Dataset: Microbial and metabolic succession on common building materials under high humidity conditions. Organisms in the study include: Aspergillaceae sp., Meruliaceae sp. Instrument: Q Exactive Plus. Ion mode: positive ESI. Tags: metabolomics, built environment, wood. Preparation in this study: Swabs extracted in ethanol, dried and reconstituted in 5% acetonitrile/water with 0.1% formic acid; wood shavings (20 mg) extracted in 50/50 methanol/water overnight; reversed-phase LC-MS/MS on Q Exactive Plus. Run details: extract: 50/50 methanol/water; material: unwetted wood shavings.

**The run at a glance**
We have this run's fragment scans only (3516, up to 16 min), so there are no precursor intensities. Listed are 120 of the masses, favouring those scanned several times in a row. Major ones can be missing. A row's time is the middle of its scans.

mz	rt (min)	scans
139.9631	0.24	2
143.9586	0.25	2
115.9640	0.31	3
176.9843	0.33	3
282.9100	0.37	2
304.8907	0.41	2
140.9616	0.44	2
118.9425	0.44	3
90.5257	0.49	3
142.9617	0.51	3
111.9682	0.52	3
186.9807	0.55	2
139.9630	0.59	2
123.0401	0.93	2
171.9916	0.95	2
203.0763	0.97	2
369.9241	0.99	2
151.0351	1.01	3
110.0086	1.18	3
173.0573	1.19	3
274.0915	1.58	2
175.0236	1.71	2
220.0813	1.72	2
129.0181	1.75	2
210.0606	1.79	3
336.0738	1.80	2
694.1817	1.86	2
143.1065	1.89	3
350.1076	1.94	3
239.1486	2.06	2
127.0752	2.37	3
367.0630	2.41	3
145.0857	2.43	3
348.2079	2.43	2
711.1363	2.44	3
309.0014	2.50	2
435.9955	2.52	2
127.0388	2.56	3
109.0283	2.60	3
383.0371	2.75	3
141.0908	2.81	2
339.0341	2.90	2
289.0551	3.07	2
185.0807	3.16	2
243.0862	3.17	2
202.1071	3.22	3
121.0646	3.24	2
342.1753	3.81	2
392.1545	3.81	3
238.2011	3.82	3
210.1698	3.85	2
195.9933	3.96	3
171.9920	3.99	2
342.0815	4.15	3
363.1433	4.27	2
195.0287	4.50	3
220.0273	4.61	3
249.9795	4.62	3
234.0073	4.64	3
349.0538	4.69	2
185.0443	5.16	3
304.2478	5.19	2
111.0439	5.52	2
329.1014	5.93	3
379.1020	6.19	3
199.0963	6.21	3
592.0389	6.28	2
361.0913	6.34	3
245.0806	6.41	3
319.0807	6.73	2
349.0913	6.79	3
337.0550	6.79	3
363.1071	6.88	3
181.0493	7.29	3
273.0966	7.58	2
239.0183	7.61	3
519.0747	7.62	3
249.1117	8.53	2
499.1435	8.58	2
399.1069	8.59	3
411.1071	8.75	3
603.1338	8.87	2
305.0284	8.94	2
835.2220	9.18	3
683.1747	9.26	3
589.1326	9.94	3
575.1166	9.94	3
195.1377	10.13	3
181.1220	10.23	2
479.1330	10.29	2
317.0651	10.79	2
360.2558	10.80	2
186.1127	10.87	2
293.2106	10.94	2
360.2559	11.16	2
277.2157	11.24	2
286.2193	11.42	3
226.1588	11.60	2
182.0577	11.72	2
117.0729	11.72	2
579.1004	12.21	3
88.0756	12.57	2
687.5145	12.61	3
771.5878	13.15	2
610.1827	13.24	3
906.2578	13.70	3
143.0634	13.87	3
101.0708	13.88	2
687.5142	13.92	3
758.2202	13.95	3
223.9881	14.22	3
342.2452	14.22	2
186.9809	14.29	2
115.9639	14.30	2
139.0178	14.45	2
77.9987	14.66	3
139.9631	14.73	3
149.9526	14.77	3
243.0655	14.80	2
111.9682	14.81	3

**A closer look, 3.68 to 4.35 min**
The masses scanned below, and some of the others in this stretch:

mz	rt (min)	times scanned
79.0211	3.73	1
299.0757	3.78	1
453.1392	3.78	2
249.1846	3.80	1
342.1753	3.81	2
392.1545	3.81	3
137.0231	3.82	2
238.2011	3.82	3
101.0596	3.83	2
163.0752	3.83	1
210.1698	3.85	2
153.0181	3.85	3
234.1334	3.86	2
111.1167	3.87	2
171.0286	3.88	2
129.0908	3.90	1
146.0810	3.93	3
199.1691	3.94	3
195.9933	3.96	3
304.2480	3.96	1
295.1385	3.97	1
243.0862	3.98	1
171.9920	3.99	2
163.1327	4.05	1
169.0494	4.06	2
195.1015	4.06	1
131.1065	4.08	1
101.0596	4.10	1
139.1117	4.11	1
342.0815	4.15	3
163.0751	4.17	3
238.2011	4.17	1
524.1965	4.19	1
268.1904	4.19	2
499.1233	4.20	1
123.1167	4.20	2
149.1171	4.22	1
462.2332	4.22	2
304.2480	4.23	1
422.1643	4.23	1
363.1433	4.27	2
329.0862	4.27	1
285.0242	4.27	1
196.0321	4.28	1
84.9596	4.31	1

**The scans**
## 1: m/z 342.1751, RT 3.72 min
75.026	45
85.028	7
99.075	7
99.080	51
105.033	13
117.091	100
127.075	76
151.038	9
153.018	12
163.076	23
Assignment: Ion C13H28NO9+, likely [M+NH4]+ of C13H24O9; structure open. (p = 0.79).
Peak assignments: 85.028 C4H5O2+; 99.080 C6H11O+; 105.033 C7H5O+; 117.091 C6H13O2+; 127.075 C7H11O2+; 151.038 C8H7O3+; 153.018 C7H5O4+; 163.076 C10H11O2+

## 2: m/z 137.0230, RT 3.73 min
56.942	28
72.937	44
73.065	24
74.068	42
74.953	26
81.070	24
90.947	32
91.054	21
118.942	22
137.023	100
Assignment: Tentative composition C7H5O3+. Some main peaks are unassigned, so the spectrum may be mixed.

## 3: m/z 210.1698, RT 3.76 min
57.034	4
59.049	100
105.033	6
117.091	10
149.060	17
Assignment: Ion C9H24NO4+, likely [M+NH4]+ of C9H20O4; structure open. (p = 0.99). Class: Organooxygen compounds.
Structure candidates for C9H20O4 [M+NH4]+, most likely first: 2-[2-(2-hydroxypropoxy)propoxy]propan-1-ol, CC(O)COC(C)COC(C)CO (0.08); 3-[3-(3-hydroxypropoxy)propoxy]propan-1-ol, OCCCOCCCOCCCO (0.08); none of these (0.84)
Peak assignments: 57.034 C3H5O+; 59.049 C3H7O+; 117.091 C6H13O2+

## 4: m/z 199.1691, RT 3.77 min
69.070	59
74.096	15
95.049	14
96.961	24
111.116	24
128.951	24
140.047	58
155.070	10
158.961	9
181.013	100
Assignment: Ion C12H23O2+, likely [M+H]+ of C12H22O2; structure open. Some main peaks are unassigned, so the spectrum may be mixed.

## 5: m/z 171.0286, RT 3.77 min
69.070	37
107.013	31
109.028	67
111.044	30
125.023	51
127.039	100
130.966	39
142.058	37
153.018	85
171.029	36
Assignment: [M+H]+ of C7H6O5; a weak lead is Gallic acid, O=C(O)c1cc(O)c(O)c(O)c1 or something close to it.

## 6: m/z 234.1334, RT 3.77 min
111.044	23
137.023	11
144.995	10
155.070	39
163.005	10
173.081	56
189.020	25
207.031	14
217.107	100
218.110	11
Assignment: [M+NH4]+ of C10H16O5; best candidate, uncertain: Lactone G (AA-DEG), O=C1CCCCC(=O)OCCOCCO1. (p = 0.52).
Structure candidates for C10H16O5 [M+NH4]+, most likely first: Lactone G (AA-DEG), O=C1CCCCC(=O)OCCOCCO1 (0.52); none of these (0.48)
Peak assignments: 111.044 C6H7O2+; 155.070 C8H11O3+; 173.081 C8H13O4+; 217.107 C10H17O5+

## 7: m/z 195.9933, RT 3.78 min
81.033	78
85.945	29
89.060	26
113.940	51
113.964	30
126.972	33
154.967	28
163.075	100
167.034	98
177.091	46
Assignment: No annotation.

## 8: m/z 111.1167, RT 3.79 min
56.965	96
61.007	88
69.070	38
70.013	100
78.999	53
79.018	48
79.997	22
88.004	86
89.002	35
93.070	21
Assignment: Tentative composition C8H15+. May be an in-source fragment. Some main peaks are unassigned, so the spectrum may be mixed.

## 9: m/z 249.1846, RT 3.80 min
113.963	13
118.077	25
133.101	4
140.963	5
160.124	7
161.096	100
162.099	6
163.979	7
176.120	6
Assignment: Ion formula C16H25O2+; adduct and structure open. May be an in-source fragment. (p = 0.97).
Peak assignments: 118.077 C9H10+•; 133.101 C10H13+; 161.096 C11H13O+

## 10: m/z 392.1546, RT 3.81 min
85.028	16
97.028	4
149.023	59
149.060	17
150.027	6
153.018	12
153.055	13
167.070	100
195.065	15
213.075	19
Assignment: Ion C16H26NO10+, likely [M+NH4]+ of C16H22O10; structure open. (p = 0.98).
Peak assignments: 85.028 C4H5O2+; 97.028 C5H5O2+; 149.023 C8H5O3+; 149.060 C9H9O2+; 153.018 C7H5O4+; 153.055 C8H9O3+; 167.070 C9H11O3+; 195.065 C10H11O4+; 213.075 C10H13O5+

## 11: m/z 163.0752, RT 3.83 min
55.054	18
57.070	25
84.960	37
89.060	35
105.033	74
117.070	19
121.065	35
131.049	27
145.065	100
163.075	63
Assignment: Ion C10H11O2+, likely [M+H]+ of C10H10O2; structure open. (p = 0.93).
Structure candidates for C10H10O2 [M+H]+, most likely first: Benzoylacetone, CC(=O)CC(=O)c1ccccc1 (0.35); 3-methoxy-2,3-dihydroinden-1-one, COC1CC(=O)c2ccccc21 (0.04); none of these (0.61)
Peak assignments: 55.054 C4H7+; 105.033 C7H5O+; 117.070 C9H9+; 121.065 C8H9O+; 131.049 C9H7O+; 145.065 C10H9O+; 163.075 precursor

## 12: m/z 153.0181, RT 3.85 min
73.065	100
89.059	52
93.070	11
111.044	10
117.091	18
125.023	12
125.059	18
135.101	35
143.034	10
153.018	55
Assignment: Tentative composition C7H5O4+. Some main peaks are unassigned, so the spectrum may be mixed.

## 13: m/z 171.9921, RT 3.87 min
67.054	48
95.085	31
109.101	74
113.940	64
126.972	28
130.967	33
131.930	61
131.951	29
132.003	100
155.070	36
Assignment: Mass differences fit CH3NO to 126.972.

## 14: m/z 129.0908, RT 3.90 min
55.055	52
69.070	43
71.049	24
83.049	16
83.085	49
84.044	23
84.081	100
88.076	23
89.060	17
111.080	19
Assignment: Mass differences fit H2O to 111.080, CH2O2 to 83.085, C2H6O to 83.049, C2H4O2 to 69.070. Small ions: 111.080 C7H11O+, 89.060 C4H9O2+, 88.076 C4H10NO+, 84.081 C5H10N+, 84.044 C4H6NO+, 83.085 C6H11+, 83.049 C5H7O+, 71.049 C4H7O+, 69.070 C5H9+, 55.055 C4H7+.

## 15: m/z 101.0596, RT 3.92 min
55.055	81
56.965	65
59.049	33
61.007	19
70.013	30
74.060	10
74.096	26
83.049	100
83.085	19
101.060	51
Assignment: Ion C5H9O2+, likely [M+H]+ of C5H8O2; structure open. (p = 0.97).
Structure candidates for C5H8O2 [M+H]+, most likely first: Acetylacetone, CC(=O)CC(C)=O (0.25); 4-Oxopentanal, CC(=O)CCC=O (0.11); Glutaraldehyde, O=CCCCC=O (0.07); 5-valerolactone, O=C1CCCCO1 (0.06); none of these (0.51)
Peak assignments: 55.055 C4H7+; 59.049 C3H7O+; 83.049 C5H7O+; 101.060 precursor

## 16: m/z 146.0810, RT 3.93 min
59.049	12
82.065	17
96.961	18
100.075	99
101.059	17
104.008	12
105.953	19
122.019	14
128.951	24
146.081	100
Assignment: Ion C6H12NO3+, likely [M+H]+ of C6H11NO3; structure open. (p = 0.93). Class: Carboxylic acids and derivatives.
Peak assignments: 59.049 C3H7O+; 82.065 C5H8N+; 100.075 C5H10NO+; 101.059 C5H9O2+; 146.081 precursor

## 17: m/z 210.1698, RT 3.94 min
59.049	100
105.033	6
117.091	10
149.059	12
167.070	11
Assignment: Ion C9H24NO4+, likely [M+NH4]+ of C9H20O4; structure open. (p = 0.98). Class: Organooxygen compounds.
Structure candidates for C9H20O4 [M+NH4]+, most likely first: 2-[2-(2-hydroxypropoxy)propoxy]propan-1-ol, CC(O)COC(C)COC(C)CO (0.08); 3-[3-(3-hydroxypropoxy)propoxy]propan-1-ol, OCCCOCCCOCCCO (0.08); none of these (0.84)
Peak assignments: 59.049 C3H7O+; 117.091 C6H13O2+

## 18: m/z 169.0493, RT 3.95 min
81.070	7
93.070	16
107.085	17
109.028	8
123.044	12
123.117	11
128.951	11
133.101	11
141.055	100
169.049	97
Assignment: Ion C8H9O4+, likely [M+H]+ of C8H8O4; structure open. (p = 0.99).
Structure candidates for C8H8O4 [M+H]+, most likely first: 2,6-Dimethoxyquinone, COC1=CC(=O)C=C(OC)C1=O (0.16); 2,5-Dimethoxy-1,4-benzoquinone, COC1=CC(=O)C(OC)=CC1=O (0.10); 4,5-dimethoxycyclohexa-3,5-diene-1,2-dione, COC1=CC(=O)C(=O)C=C1OC (0.04); 3,5-dimethoxycyclohexa-3,5-diene-1,2-dione, COC1=CC(=O)C(=O)C(OC)=C1 (0.04); none of these (0.66)
Peak assignments: 81.070 C6H9+; 109.028 C6H5O2+; 123.044 C7H7O2+; 141.055 C7H9O3+; 169.049 precursor

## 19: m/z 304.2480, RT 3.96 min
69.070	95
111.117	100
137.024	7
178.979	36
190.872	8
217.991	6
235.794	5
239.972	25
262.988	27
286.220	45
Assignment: Ion C16H34NO4+, likely [M+NH4]+ of C16H30O4; structure open. (p = 0.97).
Structure candidates for C16H30O4 [M+NH4]+, most likely first: 2,2,4-Trimethyl-1,3-pentadienol diisobutyrate, CC(C)C(=O)OCC(C)(C)C(OC(=O)C(C)C)C(C)C (0.32); (3-butanoyloxy-2,2,4-trimethylpentyl) butanoate, CCCC(=O)OCC(C)(C)C(OC(=O)CCC)C(C)C (0.05); 2,4,4-trimethylpentane-1,3-diyl bis(2-methylpropanoate), CC(C)C(=O)OCC(C)C(OC(=O)C(C)C)C(C)(C)C (0.04); none of these (0.59)
Peak assignments: 69.070 C5H9+; 111.117 C8H15+

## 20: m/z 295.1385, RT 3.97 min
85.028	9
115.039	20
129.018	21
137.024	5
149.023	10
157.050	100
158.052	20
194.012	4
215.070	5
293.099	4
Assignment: Ion C12H23O8+, likely [M+H]+ of C12H22O8; structure open. (p = 0.91).
Peak assignments: 85.028 C4H5O2+; 115.039 C5H7O3+; 129.018 C5H5O4+; 137.024 C7H5O3+; 149.023 C8H5O3+; 157.050 C7H9O4+

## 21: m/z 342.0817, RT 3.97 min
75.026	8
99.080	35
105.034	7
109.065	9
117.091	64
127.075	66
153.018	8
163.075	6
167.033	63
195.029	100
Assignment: Tentative composition C14H16NO9+. (p = 0.64).
Peak assignments: 99.080 C6H11O+; 105.034 C7H5O+; 109.065 C7H9O+; 127.075 C7H11O2+; 153.018 C7H5O4+; 163.075 C10H11O2+; 167.033 C8H7O4+; 195.029 C9H7O5+

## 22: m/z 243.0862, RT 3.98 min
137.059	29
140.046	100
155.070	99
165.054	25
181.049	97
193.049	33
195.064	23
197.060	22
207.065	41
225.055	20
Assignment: Ion C11H15O6+, likely [M+H]+ of C11H14O6; structure open. (p = 0.97). Class: Organooxygen compounds.
Structure candidates for C11H14O6 [M+H]+, most likely first: 2,3-dihydroxy-1-(4-hydroxy-3,5-dimethoxyphenyl)propan-1-one, COc1cc(C(=O)C(O)CO)cc(OC)c1O (0.48); methyl 2-hydroxy-2-(4-hydroxy-3,5-dimethoxyphenyl)acetate, COC(=O)C(O)c1cc(OC)c(O)c(OC)c1 (0.04); none of these (0.48)
Peak assignments: 137.059 C8H9O2+; 140.046 C7H8O3+•; 155.070 C8H11O3+; 165.054 C9H9O3+; 181.049 C9H9O4+; 193.049 C10H9O4+; 195.064 C10H11O4+; 207.065 C11H11O4+

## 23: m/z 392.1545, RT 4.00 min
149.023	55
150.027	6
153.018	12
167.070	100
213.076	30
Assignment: Ion formula C16H26NO10+; adduct and structure open. (p = 0.97).
Peak assignments: 149.023 C8H5O3+; 153.018 C7H5O4+; 167.070 C9H11O3+; 213.076 C10H13O5+

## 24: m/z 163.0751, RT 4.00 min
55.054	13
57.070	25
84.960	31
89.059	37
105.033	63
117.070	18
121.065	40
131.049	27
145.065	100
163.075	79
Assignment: Ion formula C10H11O2+; adduct and structure open. (p = 1.00).
Peak assignments: 55.054 C4H7+; 105.033 C7H5O+; 117.070 C9H9+; 121.065 C8H9O+; 131.049 C9H7O+; 145.065 C10H9O+; 163.075 precursor

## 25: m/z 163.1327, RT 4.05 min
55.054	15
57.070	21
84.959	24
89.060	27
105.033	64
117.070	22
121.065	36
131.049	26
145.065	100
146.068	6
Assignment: Ion C8H19O3+, likely [M+H]+ of C8H18O3; structure open. Some main peaks are unassigned, so the spectrum may be mixed.

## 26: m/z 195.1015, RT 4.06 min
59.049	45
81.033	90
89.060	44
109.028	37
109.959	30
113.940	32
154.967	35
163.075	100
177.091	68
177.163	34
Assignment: Ion C11H15O3+, likely [M+H]+ of C11H14O3; structure open. (p = 0.89).
Peak assignments: 59.049 C3H7O+; 81.033 C5H5O+; 109.028 C6H5O2+; 163.075 C10H11O2+; 177.091 C11H13O2+

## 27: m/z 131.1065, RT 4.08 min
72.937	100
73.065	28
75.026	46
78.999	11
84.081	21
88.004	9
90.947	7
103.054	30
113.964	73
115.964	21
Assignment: Small ions: 84.081 C5H10N+, 73.065 C4H9O+.

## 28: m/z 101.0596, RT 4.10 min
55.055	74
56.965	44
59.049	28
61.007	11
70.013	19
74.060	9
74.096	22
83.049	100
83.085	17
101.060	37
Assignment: Ion C5H9O2+, likely [M+H]+ of C5H8O2; structure open. (p = 0.96).
Structure candidates for C5H8O2 [M+H]+, most likely first: Acetylacetone, CC(=O)CC(C)=O (0.25); 4-Oxopentanal, CC(=O)CCC=O (0.11); Glutaraldehyde, O=CCCCC=O (0.07); 5-valerolactone, O=C1CCCCO1 (0.06); none of these (0.51)
Peak assignments: 55.055 C4H7+; 59.049 C3H7O+; 83.049 C5H7O+; 101.060 precursor

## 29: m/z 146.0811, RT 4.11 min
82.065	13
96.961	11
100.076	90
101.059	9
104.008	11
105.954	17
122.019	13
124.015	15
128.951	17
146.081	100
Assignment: Ion C6H12NO3+, likely [M+H]+ of C6H11NO3; structure open. (p = 0.93). Class: Carboxylic acids and derivatives.
Peak assignments: 82.065 C5H8N+; 100.076 C5H10NO+; 101.059 C5H9O2+; 146.081 precursor

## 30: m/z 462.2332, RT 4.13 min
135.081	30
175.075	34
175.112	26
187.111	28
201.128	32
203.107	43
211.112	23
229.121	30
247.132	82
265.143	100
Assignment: Ion C21H36NO10+, likely [M+NH4]+ of C21H32O10; structure open. (p = 0.98). Class: Prenol lipids.
Structure candidates for C21H32O10 [M+NH4]+, most likely first: dihydrophaseic acid 4-O-glucoside, CC(C=CC1(O)C2(C)COC1(C)CC(OC1OC(CO)C(O)C(O)C1O)C2)=CC(=O)O (0.27); CC1C2(OC3OC(CO)C(O)C(O)C3O)CC34CC(=O)OC3(CC(O)C4C)C1(C)CO2 (0.05); none of these (0.68)
Peak assignments: 135.081 C9H11O+; 175.075 C11H11O2+; 175.112 C12H15O+; 187.111 C13H15O+; 201.128 C14H17O+; 203.107 C13H15O2+; 211.112 C15H15O+; 229.121 C15H17O2+; 247.132 C15H19O3+; 265.143 C15H21O4+

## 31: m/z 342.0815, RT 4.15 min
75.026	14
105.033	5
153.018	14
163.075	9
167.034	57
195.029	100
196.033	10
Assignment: Tentative composition C14H16NO9+. (p = 0.80).
Peak assignments: 105.033 C7H5O+; 153.018 C7H5O4+; 163.075 C10H11O2+; 167.034 C8H7O4+; 195.029 C9H7O5+

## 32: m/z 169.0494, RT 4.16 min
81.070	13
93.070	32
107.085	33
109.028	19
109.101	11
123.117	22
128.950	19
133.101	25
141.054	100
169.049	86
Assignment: Ion C8H9O4+, likely [M+H]+ of C8H8O4; structure open. (p = 0.99).
Structure candidates for C8H8O4 [M+H]+, most likely first: 2,6-Dimethoxyquinone, COC1=CC(=O)C=C(OC)C1=O (0.16); 2,5-Dimethoxy-1,4-benzoquinone, COC1=CC(=O)C(OC)=CC1=O (0.10); 4,5-dimethoxycyclohexa-3,5-diene-1,2-dione, COC1=CC(=O)C(=O)C=C1OC (0.04); 3,5-dimethoxycyclohexa-3,5-diene-1,2-dione, COC1=CC(=O)C(=O)C(OC)=C1 (0.04); none of these (0.66)
Peak assignments: 81.070 C6H9+; 109.028 C6H5O2+; 141.054 C7H9O3+; 169.049 precursor

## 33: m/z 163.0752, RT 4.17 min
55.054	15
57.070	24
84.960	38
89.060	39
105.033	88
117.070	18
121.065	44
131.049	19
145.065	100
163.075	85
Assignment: Ion formula C10H11O2+; adduct and structure open. (p = 1.00).
Peak assignments: 55.054 C4H7+; 105.033 C7H5O+; 117.070 C9H9+; 121.065 C8H9O+; 131.049 C9H7O+; 145.065 C10H9O+; 163.075 precursor

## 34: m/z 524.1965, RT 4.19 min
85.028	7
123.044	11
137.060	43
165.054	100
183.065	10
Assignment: Ion C21H34NO14+, likely [M+NH4]+ of C21H30O14; structure open. (p = 0.95). Class: Organooxygen compounds.
Structure candidates for C21H30O14 [M+NH4]+, most likely first: Perseitol Heptaacetate, CC(=O)OCC(OC(C)=O)C(OC(C)=O)C(OC(C)=O)C(OC(C)=O)C(COC(C)=O)OC(C)=O (0.14); none of these (0.86)
Peak assignments: 85.028 C4H5O2+; 123.044 C7H7O2+; 137.060 C8H9O2+; 165.054 C9H9O3+; 183.065 C9H11O4+

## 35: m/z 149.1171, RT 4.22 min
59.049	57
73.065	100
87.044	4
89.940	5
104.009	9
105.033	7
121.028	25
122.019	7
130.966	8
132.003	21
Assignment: Ion C7H17O3+, likely [M+H]+ of C7H16O3; structure open. (p = 0.98).
Peak assignments: 59.049 C3H7O+; 73.065 C4H9O+; 87.044 C4H7O2+

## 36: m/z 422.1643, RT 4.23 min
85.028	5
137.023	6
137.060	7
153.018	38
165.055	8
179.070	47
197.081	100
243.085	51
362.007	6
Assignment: Ion C17H28NO11+, likely [M+NH4]+ of C17H24O11; structure open. (p = 0.97).
Peak assignments: 85.028 C4H5O2+; 137.023 C7H5O3+; 137.060 C8H9O2+; 153.018 C7H5O4+; 165.055 C9H9O3+; 179.070 C10H11O3+; 197.081 C10H13O4+; 243.085 C11H15O6+

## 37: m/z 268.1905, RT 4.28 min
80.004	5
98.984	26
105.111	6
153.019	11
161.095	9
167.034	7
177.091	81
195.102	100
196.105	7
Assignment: Ion formula C15H26NO3+; adduct and structure open. Some main peaks are unassigned, so the spectrum may be mixed.

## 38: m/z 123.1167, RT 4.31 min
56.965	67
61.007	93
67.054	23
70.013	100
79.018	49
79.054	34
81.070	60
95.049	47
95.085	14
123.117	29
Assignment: Tentative composition C9H15+. May be an in-source fragment.

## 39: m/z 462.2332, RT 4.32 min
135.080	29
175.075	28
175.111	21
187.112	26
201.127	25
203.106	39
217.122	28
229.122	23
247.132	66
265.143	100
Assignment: Ion C21H36NO10+, likely [M+NH4]+ of C21H32O10; structure open. (p = 0.97). Class: Prenol lipids.
Structure candidates for C21H32O10 [M+NH4]+, most likely first: dihydrophaseic acid 4-O-glucoside, CC(C=CC1(O)C2(C)COC1(C)CC(OC1OC(CO)C(O)C(O)C1O)C2)=CC(=O)O (0.27); CC1C2(OC3OC(CO)C(O)C(O)C3O)CC34CC(=O)OC3(CC(O)C4C)C1(C)CO2 (0.05); none of these (0.68)
Peak assignments: 135.080 C9H11O+; 175.075 C11H11O2+; 175.111 C12H15O+; 187.112 C13H15O+; 201.127 C14H17O+; 203.106 C13H15O2+; 217.122 C14H17O2+; 229.122 C15H17O2+; 247.132 C15H19O3+; 265.143 C15H21O4+

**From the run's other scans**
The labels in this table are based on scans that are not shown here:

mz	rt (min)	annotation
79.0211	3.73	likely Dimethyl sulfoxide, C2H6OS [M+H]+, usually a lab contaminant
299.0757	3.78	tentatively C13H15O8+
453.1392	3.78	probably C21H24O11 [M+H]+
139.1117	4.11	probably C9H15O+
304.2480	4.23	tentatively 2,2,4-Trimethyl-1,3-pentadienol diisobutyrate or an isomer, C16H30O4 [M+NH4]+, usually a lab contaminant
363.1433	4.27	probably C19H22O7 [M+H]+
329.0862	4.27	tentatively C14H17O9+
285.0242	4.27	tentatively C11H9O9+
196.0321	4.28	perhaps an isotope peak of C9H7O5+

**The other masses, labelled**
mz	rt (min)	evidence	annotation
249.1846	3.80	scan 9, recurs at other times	C16H25O2+ (perhaps background, or a peak's tail)
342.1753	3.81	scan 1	probably C13H24O9 [M+NH4]+
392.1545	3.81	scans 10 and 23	probably C16H22O10 [M+NH4]+
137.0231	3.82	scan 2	tentatively C7H5O3+ (the spectrum may be mixed)
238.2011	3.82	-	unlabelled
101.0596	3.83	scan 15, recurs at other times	probably C5H8O2 [M+H]+ (perhaps background, or a peak's tail)
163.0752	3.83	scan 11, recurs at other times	probably C10H10O2 [M+H]+ (perhaps background, or a peak's tail)
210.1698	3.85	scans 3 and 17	probably C9H20O4 [M+NH4]+
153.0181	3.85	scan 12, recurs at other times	tentatively C7H5O4+ (the spectrum may be mixed) (perhaps background, or a peak's tail)
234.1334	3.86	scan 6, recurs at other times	tentatively Lactone G (AA-DEG), C10H16O5 [M+NH4]+, usually a lab contaminant (perhaps background, or a peak's tail)
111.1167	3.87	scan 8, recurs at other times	tentatively C8H15+ (the spectrum may be mixed) (perhaps background, or a peak's tail)
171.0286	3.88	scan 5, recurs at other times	tentatively Gallic acid or an isomer, C7H6O5 [M+H]+ (perhaps background, or a peak's tail)
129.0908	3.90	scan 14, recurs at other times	unlabelled (perhaps background, or a peak's tail)
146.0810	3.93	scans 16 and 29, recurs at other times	probably C6H11NO3 [M+H]+ (perhaps background, or a peak's tail)
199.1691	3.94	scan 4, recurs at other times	probably C12H22O2 [M+H]+ (the spectrum may be mixed) (perhaps background, or a peak's tail)
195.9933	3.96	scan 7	unlabelled
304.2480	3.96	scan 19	probably C16H30O4 [M+NH4]+
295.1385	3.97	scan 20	probably C12H22O8 [M+H]+
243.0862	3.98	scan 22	probably C11H14O6 [M+H]+
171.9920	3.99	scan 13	unlabelled
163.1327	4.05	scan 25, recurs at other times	probably C8H18O3 [M+H]+ (the spectrum may be mixed) (perhaps background, or a peak's tail)
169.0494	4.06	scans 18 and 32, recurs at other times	probably C8H8O4 [M+H]+ (perhaps background, or a peak's tail)
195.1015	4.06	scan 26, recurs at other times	probably C11H14O3 [M+H]+ (perhaps background, or a peak's tail)
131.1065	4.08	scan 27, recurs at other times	unlabelled (perhaps background, or a peak's tail)
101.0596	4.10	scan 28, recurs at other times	probably C5H8O2 [M+H]+ (perhaps background, or a peak's tail)
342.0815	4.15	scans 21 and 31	tentatively C14H16NO9+
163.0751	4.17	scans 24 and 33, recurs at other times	C10H11O2+ (perhaps background, or a peak's tail)
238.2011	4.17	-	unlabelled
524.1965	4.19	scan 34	probably C21H30O14 [M+NH4]+
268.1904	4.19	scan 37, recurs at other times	probably C15H26NO3+ (the spectrum may be mixed) (perhaps background, or a peak's tail)
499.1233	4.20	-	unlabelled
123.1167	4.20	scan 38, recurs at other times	tentatively C9H15+ (perhaps background, or a peak's tail)
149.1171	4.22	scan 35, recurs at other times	probably C7H16O3 [M+H]+ (perhaps background, or a peak's tail)
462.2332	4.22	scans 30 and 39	probably C21H32O10 [M+NH4]+
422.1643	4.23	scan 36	probably C17H24O11 [M+NH4]+
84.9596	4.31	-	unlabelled